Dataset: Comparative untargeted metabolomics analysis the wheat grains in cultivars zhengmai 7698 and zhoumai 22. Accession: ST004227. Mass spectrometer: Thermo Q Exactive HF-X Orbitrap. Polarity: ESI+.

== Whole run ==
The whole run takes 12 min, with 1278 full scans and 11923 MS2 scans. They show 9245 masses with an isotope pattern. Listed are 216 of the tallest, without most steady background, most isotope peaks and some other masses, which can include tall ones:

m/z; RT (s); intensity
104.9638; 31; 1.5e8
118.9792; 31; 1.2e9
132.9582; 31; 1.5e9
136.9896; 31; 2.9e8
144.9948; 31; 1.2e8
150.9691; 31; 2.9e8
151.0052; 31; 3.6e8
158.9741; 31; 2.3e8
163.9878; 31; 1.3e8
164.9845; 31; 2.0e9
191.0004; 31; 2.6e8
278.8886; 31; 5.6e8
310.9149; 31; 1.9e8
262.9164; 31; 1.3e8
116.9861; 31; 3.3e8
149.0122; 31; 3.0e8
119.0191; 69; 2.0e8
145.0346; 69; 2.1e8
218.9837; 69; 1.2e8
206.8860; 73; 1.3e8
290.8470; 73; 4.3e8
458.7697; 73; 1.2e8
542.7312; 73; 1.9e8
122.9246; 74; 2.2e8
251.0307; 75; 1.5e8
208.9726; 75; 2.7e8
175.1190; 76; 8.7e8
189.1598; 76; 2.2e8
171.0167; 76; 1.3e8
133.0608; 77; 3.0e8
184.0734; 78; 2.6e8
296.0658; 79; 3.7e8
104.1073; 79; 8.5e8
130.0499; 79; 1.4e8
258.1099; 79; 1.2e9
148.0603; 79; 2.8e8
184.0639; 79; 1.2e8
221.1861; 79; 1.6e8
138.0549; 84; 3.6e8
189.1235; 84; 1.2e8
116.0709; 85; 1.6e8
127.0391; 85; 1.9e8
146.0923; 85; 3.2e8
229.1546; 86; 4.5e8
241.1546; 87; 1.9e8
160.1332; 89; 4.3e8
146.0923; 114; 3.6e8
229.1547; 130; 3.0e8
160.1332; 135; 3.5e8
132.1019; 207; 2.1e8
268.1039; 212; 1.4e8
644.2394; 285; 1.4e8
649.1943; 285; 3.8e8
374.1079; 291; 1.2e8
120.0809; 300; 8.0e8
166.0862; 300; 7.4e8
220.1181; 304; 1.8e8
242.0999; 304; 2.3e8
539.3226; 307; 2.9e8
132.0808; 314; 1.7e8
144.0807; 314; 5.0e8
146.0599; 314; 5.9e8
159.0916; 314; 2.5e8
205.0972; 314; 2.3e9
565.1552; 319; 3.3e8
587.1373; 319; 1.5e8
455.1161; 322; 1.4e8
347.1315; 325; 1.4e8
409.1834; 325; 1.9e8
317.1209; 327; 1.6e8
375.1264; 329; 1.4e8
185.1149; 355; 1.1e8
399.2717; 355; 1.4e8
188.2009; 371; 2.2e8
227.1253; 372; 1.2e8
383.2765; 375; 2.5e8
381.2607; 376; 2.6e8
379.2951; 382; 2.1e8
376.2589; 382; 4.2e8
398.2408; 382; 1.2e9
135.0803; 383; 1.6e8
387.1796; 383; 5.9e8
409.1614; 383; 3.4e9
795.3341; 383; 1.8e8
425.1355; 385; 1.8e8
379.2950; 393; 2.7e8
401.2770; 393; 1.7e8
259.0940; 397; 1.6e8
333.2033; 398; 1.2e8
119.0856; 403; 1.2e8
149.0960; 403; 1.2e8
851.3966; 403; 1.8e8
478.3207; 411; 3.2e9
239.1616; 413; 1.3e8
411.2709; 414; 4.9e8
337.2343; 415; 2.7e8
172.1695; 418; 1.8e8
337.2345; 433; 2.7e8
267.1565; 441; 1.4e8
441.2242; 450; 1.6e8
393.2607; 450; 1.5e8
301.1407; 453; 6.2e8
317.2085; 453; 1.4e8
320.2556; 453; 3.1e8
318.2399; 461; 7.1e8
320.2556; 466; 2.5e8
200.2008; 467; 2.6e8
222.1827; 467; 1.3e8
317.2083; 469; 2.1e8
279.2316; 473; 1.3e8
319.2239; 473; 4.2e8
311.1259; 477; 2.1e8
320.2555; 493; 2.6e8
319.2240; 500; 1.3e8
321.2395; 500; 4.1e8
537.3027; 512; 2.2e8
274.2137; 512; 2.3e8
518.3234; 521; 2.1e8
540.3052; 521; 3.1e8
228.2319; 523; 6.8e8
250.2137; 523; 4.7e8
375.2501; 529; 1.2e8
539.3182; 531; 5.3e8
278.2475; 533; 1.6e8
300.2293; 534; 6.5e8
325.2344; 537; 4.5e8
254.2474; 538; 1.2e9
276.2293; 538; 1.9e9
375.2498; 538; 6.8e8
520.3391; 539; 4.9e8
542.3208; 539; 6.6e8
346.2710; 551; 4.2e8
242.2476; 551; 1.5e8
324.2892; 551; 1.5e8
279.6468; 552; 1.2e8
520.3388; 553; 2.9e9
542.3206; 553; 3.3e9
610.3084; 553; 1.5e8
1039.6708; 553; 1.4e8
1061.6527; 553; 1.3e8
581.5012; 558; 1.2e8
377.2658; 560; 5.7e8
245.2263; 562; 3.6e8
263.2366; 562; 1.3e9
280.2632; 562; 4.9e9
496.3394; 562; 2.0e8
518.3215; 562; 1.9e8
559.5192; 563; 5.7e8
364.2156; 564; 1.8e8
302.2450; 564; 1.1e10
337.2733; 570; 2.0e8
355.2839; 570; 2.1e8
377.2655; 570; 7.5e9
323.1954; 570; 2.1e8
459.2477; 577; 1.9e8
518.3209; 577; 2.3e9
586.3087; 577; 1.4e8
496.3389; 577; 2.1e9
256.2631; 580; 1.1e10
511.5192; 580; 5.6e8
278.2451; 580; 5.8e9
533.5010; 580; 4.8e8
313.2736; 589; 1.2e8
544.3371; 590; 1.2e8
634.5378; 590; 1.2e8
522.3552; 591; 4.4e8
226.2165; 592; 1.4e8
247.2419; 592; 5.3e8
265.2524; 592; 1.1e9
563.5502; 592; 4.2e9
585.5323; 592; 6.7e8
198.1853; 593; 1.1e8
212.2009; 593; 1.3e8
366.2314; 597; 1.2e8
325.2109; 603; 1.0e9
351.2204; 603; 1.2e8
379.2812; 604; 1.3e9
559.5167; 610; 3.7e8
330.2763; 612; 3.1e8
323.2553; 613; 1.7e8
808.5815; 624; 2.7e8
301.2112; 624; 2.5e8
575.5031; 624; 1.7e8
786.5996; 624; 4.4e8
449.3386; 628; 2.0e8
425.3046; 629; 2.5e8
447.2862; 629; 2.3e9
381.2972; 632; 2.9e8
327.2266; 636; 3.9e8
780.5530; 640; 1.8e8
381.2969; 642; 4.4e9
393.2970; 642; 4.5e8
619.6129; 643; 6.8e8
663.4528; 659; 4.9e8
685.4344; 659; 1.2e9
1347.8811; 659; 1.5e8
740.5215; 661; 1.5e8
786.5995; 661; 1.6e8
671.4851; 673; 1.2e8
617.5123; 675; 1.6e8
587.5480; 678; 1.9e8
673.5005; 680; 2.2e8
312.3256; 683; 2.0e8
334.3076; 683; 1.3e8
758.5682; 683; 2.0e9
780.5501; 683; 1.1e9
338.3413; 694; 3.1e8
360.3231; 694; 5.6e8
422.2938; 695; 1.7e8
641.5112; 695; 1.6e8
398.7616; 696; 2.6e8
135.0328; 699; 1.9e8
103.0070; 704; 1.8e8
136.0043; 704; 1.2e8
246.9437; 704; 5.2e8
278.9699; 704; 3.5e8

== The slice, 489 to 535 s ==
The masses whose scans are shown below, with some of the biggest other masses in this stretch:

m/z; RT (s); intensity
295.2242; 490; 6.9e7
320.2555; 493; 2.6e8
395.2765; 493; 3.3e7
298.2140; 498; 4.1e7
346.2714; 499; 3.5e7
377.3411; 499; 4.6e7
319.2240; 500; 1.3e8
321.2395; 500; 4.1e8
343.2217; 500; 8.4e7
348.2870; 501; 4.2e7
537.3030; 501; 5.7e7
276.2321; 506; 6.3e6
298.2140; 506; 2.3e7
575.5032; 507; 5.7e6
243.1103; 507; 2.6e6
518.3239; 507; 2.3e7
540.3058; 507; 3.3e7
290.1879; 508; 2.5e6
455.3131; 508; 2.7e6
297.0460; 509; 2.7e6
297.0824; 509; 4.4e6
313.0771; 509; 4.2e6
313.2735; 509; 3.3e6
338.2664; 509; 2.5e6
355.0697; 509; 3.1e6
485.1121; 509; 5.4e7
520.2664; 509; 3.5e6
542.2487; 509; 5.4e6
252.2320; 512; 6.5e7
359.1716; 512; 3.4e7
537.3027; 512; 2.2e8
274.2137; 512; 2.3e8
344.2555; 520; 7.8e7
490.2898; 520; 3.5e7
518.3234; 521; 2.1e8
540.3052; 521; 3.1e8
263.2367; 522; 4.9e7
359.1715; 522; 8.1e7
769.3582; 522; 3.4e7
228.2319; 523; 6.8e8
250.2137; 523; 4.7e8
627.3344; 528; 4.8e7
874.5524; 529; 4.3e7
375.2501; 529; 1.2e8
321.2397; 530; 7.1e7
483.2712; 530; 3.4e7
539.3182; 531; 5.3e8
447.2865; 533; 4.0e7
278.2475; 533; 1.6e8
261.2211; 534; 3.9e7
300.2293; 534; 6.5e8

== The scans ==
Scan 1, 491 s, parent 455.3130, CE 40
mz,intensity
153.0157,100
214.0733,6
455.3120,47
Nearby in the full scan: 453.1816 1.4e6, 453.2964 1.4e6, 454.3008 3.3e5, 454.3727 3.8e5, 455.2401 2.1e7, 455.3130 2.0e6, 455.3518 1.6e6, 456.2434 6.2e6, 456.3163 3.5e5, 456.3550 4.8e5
Ion formula probably C27H44NaO4+. Confidence 0.54. The spectrum may be mixed.
Annotated peaks:
  m/z 153.0157 C5H6NaO4+
  m/z 455.3120 C27H44NaO4+ precursor
Ranked candidates for C27H44O4 [M+Na]+:
  Chlorogenin, CC1CCC2(OC1)OC1CC3C4CC(O)C5CC(O)CCC5(C)C4CCC3(C)C1C2C, p=12%
  other, p=88%

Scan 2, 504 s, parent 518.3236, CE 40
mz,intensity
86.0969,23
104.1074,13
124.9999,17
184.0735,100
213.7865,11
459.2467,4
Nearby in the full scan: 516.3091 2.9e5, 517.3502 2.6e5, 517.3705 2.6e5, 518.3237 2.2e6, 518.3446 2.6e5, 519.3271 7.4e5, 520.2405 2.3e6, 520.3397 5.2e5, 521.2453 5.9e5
[M+H]+ of LPC 18:3, C26H48NO7P (rule-based lipid annotation). Double-bond position and branching are not determined.
Annotated peaks:
  m/z 86.0969 C5H12N+
  m/z 104.1074 C5H14NO+
  m/z 124.9999 C2H6O4P+
  m/z 184.0735 C5H15NO4P+

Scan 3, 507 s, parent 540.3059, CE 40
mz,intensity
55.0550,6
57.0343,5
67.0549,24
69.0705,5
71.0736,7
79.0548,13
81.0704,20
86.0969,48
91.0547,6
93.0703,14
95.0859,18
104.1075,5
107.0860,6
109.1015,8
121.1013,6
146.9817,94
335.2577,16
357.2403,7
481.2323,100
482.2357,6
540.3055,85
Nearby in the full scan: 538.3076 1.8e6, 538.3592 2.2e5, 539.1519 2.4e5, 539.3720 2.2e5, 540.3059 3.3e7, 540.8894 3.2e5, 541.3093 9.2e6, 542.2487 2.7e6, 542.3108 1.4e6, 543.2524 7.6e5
Comes out with scan 2, and together they fit one molecule, C26H48NO7P, as [M+H]+ there and [M+Na]+ here. Tentatively the lipid LPC 18:3 (C26H48NO7P, [M+Na]+). Confidence 0.63.
Annotated peaks:
  m/z 55.0550 C4H7+
  m/z 57.0343 C3H5O+
  m/z 67.0549 C5H7+
  m/z 69.0705 C5H9+
  m/z 79.0548 C6H7+
  m/z 81.0704 C6H9+
  m/z 86.0969 C5H12N+
  m/z 91.0547 C7H7+
  m/z 93.0703 C7H9+
  m/z 95.0859 C7H11+
  m/z 104.1075 C5H14NO+
  m/z 107.0860 C8H11+
  m/z 109.1015 C8H13+
  m/z 121.1013 C9H13+
  m/z 146.9817 C2H5NaO4P+
  m/z 481.2323 C23H39NaO7P+
  m/z 540.3055 C26H48NNaO7P+ precursor

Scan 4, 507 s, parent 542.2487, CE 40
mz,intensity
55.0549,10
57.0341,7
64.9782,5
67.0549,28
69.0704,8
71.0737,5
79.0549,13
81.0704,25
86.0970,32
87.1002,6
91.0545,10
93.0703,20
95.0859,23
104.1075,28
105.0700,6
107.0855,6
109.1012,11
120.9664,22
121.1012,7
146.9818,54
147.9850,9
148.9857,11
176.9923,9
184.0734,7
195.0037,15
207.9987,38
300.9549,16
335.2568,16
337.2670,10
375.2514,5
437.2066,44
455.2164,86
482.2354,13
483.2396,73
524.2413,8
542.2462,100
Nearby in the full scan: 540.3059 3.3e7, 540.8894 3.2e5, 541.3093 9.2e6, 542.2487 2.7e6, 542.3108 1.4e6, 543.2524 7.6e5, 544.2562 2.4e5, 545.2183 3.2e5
Small ions: 121.1012 C9H13+, 109.1012 C8H13+, 107.0855 C8H11+, 105.0700 C8H9+, 104.1075 C5H14NO+, 95.0859 C7H11+, 93.0703 C7H9+, 91.0545 C7H7+, 86.0970 C5H12N+, 81.0704 C6H9+, 79.0549 C6H7+, 69.0704 C5H9+, 67.0549 C5H7+, 57.0341 C3H5O+, 55.0549 C4H7+. No confident formula. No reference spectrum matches.

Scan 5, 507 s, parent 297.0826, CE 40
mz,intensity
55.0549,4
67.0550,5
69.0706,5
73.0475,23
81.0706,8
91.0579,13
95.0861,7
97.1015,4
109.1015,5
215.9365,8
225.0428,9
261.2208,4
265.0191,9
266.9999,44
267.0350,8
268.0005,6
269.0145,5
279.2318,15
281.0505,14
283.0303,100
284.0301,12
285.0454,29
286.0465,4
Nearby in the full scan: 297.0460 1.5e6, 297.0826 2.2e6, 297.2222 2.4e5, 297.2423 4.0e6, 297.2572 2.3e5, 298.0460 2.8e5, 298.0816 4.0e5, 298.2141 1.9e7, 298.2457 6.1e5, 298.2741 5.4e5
Small ions: 95.0861 C7H11+, 81.0706 C6H9+. No confident formula. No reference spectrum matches. The spectrum may be mixed.

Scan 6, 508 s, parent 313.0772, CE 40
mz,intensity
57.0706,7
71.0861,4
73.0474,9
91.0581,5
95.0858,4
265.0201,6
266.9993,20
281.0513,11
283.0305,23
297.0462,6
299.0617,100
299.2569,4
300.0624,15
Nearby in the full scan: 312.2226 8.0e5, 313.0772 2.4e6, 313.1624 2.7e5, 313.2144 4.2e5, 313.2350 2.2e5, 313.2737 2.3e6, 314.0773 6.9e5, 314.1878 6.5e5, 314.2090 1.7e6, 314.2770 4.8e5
Small ions: 57.0706 C4H9+. No confident formula. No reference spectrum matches. The spectrum may be mixed.

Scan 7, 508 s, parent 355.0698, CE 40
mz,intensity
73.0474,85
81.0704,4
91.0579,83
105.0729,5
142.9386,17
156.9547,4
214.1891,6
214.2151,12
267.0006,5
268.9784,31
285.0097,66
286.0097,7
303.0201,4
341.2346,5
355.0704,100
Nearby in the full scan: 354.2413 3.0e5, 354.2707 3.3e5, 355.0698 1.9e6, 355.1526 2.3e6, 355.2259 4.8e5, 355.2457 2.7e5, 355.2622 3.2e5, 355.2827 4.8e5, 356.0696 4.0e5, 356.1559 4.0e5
Likely siloxane background ion. Confidence 0.95. The spectrum may be mixed.

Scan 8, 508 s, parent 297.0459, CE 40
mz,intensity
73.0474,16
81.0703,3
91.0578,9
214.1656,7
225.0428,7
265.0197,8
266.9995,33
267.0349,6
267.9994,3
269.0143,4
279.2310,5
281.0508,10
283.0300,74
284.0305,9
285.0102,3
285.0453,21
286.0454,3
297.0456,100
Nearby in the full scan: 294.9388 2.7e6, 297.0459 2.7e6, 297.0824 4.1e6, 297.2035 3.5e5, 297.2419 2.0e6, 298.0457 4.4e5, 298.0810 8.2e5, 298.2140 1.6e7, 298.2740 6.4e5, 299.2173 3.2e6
Ranked ion formulas (unconfirmed): C13H14ClN2O2S+ 0.85; C12H14N2O3PS+ 0.11. The first would be C13H13ClN2O2S as [M+H]+. If C13H14ClN2O2S+: assigned product ions: 283.0300 C12H12ClN2O2S+, 269.0143 C11H10ClN2O2S+, 267.0349 C12H12ClN2OS+, 266.9995 C11H8ClN2O2S+, 265.0197 C12H10ClN2OS+, 225.0428 C10H10ClN2O2+, 81.0703 C6H9+. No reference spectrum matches. The spectrum may be mixed.

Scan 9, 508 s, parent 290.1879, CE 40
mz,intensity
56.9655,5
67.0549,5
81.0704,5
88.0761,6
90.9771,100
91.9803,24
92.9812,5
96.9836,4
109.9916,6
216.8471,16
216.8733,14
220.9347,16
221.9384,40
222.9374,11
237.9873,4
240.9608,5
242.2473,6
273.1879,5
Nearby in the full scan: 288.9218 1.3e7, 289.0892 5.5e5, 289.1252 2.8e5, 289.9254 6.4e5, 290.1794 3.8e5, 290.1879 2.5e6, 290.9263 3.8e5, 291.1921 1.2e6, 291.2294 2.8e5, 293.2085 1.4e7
Small ions: 88.0761 C4H10NO+, 81.0704 C6H9+. No confident formula. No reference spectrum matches.

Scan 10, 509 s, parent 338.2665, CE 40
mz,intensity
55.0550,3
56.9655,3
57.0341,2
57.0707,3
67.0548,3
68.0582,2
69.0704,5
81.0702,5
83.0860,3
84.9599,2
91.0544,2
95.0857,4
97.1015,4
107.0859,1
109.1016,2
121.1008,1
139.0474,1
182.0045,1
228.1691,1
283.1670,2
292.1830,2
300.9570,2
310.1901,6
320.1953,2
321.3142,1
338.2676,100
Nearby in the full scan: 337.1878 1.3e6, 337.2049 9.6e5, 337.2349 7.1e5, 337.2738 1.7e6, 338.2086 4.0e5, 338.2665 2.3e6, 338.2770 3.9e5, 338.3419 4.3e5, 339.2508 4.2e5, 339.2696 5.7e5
Small ions: 121.1008 C9H13+, 109.1016 C8H13+, 107.0859 C8H11+, 97.1015 C7H13+, 95.0857 C7H11+, 91.0544 C7H7+, 83.0860 C6H11+, 81.0702 C6H9+, 69.0704 C5H9+, 67.0548 C5H7+, 57.0707 C4H9+, 57.0341 C3H5O+, 55.0550 C4H7+. No confident formula. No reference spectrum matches.

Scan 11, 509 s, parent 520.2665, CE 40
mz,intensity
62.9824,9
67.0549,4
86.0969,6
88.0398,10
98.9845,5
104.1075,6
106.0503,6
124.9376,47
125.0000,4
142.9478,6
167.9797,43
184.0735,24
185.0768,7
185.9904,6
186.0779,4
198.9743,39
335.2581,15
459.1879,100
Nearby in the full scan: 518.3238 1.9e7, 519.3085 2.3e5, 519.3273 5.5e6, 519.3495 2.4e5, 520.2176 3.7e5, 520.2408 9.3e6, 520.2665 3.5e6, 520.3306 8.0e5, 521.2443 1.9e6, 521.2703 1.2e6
Ion formula probably C24H43NO9P+. The spectrum may be mixed.

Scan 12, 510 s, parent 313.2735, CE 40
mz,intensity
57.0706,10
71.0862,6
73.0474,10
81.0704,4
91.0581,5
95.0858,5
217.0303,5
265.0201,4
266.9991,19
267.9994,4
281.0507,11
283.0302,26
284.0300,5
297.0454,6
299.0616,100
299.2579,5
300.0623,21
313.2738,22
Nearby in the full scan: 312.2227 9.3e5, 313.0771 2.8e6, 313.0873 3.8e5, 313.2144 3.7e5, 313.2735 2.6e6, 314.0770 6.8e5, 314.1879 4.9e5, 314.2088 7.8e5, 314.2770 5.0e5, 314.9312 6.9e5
Small ions: 95.0858 C7H11+, 71.0862 C5H11+, 57.0706 C4H9+. No confident formula. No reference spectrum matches. The spectrum may be mixed.

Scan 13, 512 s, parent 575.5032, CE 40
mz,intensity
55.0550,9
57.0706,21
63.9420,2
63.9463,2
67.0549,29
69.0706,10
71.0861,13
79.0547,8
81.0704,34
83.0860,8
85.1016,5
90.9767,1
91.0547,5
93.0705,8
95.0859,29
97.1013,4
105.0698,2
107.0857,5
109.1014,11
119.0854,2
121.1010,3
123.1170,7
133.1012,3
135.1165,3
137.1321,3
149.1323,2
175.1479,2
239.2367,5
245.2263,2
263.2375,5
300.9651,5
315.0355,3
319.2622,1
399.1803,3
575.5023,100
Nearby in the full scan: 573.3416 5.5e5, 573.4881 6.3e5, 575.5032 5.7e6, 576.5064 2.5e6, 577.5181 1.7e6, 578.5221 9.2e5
Ion C37H67O4+, likely [M+H-H2O]+ of C37H68O5; structure open. Confidence 0.94. Likely class: Glycerolipids.
Annotated peaks:
  m/z 55.0550 C4H7+
  m/z 57.0706 C4H9+
  m/z 67.0549 C5H7+
  m/z 69.0706 C5H9+
  m/z 71.0861 C5H11+
  m/z 79.0547 C6H7+
  m/z 81.0704 C6H9+
  m/z 83.0860 C6H11+
  m/z 85.1016 C6H13+
  m/z 91.0547 C7H7+
  m/z 93.0705 C7H9+
  m/z 95.0859 C7H11+
  m/z 97.1013 C7H13+
  m/z 105.0698 C8H9+
  m/z 107.0857 C8H11+
  m/z 109.1014 C8H13+
  m/z 119.0854 C9H11+
  m/z 121.1010 C9H13+
  m/z 123.1170 C9H15+
  m/z 133.1012 C10H13+
  m/z 135.1165 C10H15+
  m/z 137.1321 C10H17+
  m/z 149.1323 C11H17+
  m/z 175.1479 C13H19+
  m/z 239.2367 C16H31O+
  m/z 245.2263 C18H29+
  m/z 263.2375 C18H31O+
  m/z 575.5023 C37H67O4+ precursor

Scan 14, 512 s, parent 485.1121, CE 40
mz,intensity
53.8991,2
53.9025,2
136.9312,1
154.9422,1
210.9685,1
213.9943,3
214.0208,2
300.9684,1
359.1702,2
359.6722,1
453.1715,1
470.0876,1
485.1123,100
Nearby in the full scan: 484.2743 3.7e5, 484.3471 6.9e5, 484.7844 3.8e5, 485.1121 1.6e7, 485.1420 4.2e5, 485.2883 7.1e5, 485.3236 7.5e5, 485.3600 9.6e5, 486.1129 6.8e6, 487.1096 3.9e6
Ion formula probably C23H21F3N2NaO3S+. Another ion of the same compound would help confirm this.

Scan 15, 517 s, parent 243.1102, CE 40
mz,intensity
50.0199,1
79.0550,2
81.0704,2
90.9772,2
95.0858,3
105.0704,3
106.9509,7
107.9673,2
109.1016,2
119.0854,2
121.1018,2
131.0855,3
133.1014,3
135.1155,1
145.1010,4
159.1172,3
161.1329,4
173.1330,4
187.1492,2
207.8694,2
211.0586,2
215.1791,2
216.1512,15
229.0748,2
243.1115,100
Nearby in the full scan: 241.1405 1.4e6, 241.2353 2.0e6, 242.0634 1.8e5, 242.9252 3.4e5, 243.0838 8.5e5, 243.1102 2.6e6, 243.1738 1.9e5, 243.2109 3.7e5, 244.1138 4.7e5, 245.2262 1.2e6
Small ions: 145.1010 C11H13+, 133.1014 C10H13+, 131.0855 C10H11+, 121.1018 C9H13+, 119.0854 C9H11+, 109.1016 C8H13+, 105.0704 C8H9+, 95.0858 C7H11+, 81.0704 C6H9+, 79.0550 C6H7+. No confident formula. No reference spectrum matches.

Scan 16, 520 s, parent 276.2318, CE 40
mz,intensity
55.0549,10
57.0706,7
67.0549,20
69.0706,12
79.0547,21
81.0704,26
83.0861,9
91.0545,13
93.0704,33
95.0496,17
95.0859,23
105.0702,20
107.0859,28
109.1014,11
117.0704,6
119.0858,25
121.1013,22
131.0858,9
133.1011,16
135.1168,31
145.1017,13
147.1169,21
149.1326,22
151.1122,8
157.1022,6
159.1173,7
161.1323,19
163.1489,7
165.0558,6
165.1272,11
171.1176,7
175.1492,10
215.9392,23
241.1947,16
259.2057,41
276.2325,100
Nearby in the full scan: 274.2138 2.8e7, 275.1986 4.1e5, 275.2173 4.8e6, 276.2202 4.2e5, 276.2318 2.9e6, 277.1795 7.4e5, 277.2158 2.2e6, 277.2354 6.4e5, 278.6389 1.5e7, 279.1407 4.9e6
Composition C18H30NO+; not identified further. Confidence 0.97.
Annotated peaks:
  m/z 55.0549 C4H7+
  m/z 57.0706 C4H9+
  m/z 67.0549 C5H7+
  m/z 69.0706 C5H9+
  m/z 79.0547 C6H7+
  m/z 81.0704 C6H9+
  m/z 83.0861 C6H11+
  m/z 91.0545 C7H7+
  m/z 93.0704 C7H9+
  m/z 95.0496 C6H7O+
  m/z 95.0859 C7H11+
  m/z 105.0702 C8H9+
  m/z 107.0859 C8H11+
  m/z 109.1014 C8H13+
  m/z 117.0704 C9H9+
  m/z 119.0858 C9H11+
  m/z 121.1013 C9H13+
  m/z 131.0858 C10H11+
  m/z 133.1011 C10H13+
  m/z 135.1168 C10H15+
  m/z 145.1017 C11H13+
  m/z 147.1169 C11H15+
  m/z 149.1326 C11H17+
  m/z 151.1122 C10H15O+
  m/z 159.1173 C12H15+
  m/z 161.1323 C12H17+
  m/z 163.1489 C12H19+
  m/z 165.1272 C11H17O+
  m/z 175.1492 C13H19+
  m/z 241.1947 C18H25+
  m/z 259.2057 C18H27O+
  m/z 276.2325 C18H30NO+ precursor

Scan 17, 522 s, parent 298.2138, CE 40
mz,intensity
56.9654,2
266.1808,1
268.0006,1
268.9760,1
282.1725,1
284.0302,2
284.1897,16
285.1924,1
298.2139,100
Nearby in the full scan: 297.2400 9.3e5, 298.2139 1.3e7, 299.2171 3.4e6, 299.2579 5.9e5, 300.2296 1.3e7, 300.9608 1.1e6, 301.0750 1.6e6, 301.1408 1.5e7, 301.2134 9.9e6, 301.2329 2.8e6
Composition C18H29NNaO+; not identified further. Another ion of the same compound would help confirm this.

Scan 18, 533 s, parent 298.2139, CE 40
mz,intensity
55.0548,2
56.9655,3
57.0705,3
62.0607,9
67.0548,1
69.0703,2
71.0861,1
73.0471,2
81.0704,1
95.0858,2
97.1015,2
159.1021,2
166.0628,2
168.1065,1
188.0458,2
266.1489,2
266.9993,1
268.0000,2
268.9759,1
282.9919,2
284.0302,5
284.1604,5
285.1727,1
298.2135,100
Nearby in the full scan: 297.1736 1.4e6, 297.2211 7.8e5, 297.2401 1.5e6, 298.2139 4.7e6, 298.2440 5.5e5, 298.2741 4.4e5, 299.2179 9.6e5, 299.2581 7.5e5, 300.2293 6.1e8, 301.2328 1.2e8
Composition C18H29NNaO+; not identified further. Another ion of the same compound would help confirm this.

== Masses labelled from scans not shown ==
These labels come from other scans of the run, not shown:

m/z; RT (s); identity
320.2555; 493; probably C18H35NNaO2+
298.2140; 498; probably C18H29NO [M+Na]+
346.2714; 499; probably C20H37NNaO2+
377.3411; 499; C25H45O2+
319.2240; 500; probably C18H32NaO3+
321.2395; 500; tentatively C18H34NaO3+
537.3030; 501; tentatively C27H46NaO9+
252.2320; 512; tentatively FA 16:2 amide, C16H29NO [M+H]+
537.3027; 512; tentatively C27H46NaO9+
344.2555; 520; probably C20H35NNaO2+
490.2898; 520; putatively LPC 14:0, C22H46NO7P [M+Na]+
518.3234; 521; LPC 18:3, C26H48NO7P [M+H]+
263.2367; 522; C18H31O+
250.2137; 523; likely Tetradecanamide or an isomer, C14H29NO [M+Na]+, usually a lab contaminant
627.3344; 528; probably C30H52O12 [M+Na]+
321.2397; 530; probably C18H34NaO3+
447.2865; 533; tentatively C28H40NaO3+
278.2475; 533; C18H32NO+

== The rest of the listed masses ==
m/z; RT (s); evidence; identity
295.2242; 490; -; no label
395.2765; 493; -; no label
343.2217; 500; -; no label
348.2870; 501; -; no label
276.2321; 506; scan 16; C18H30NO+
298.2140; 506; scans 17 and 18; probably C18H29NNaO+
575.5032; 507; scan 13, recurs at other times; probably C37H68O5 [M+H-H2O]+ (perhaps background, or a peak's tail)
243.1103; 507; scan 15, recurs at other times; no label (perhaps background, or a peak's tail)
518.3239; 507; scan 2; LPC 18:3, C26H48NO7P [M+H]+
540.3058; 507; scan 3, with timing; probably [M+Na]+ of the molecule that gives 518.3239 (LPC 18:3)
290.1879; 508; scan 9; no label
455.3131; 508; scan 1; tentatively C27H44NaO4+ (the spectrum may be mixed)
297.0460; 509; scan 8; no label
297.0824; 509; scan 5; no label
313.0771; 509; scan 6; no label
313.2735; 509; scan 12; no label
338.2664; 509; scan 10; no label
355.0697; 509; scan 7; probably a siloxane background ion
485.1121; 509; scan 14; tentatively C23H21F3N2NaO3S+
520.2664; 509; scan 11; tentatively C24H43NO9P+ (the spectrum may be mixed)
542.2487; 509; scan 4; no label
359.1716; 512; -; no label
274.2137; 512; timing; probably [M+Na]+ of the molecule that gives 252.2320 (tentatively FA 16:2 amide)
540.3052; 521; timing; probably [M+Na]+ of the molecule that gives 518.3234 (LPC 18:3)
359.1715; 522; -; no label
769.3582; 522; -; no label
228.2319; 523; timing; probably [M+H]+ of the molecule that gives 250.2137 (likely Tetradecanamide or an isomer), usually a lab contaminant
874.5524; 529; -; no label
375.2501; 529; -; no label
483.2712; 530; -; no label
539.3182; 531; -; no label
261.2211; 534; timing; probably [M+H-NH3]+ of the molecule that gives 278.2475 (C18H31NO)
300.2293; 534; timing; probably [M+Na]+ of the molecule that gives 278.2475 (C18H31NO)

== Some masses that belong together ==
- At 507 s, 2 masses probably come from one molecule, LPC 18:3 (C26H48NO7P): 518.3239 [M+H]+ and 540.3058 [M+Na]+.
- At 512 s, 2 masses probably come from one molecule, tentatively FA 16:2 amide (C16H29NO): 252.2320 [M+H]+ and 274.2137 [M+Na]+.
- At 521 s, 2 masses probably come from one molecule, LPC 18:3 (C26H48NO7P): 518.3234 [M+H]+ and 540.3052 [M+Na]+.
- At 523 s, 2 masses probably come from one molecule, likely Tetradecanamide or an isomer (C14H29NO), usually a lab contaminant: 250.2137 [M+Na]+ and 228.2319 [M+H]+.
- At 533 s, 3 masses probably come from one molecule, C18H31NO: 278.2475 [M+H]+, 300.2293 [M+Na]+ and 261.2211 [M+H-NH3]+.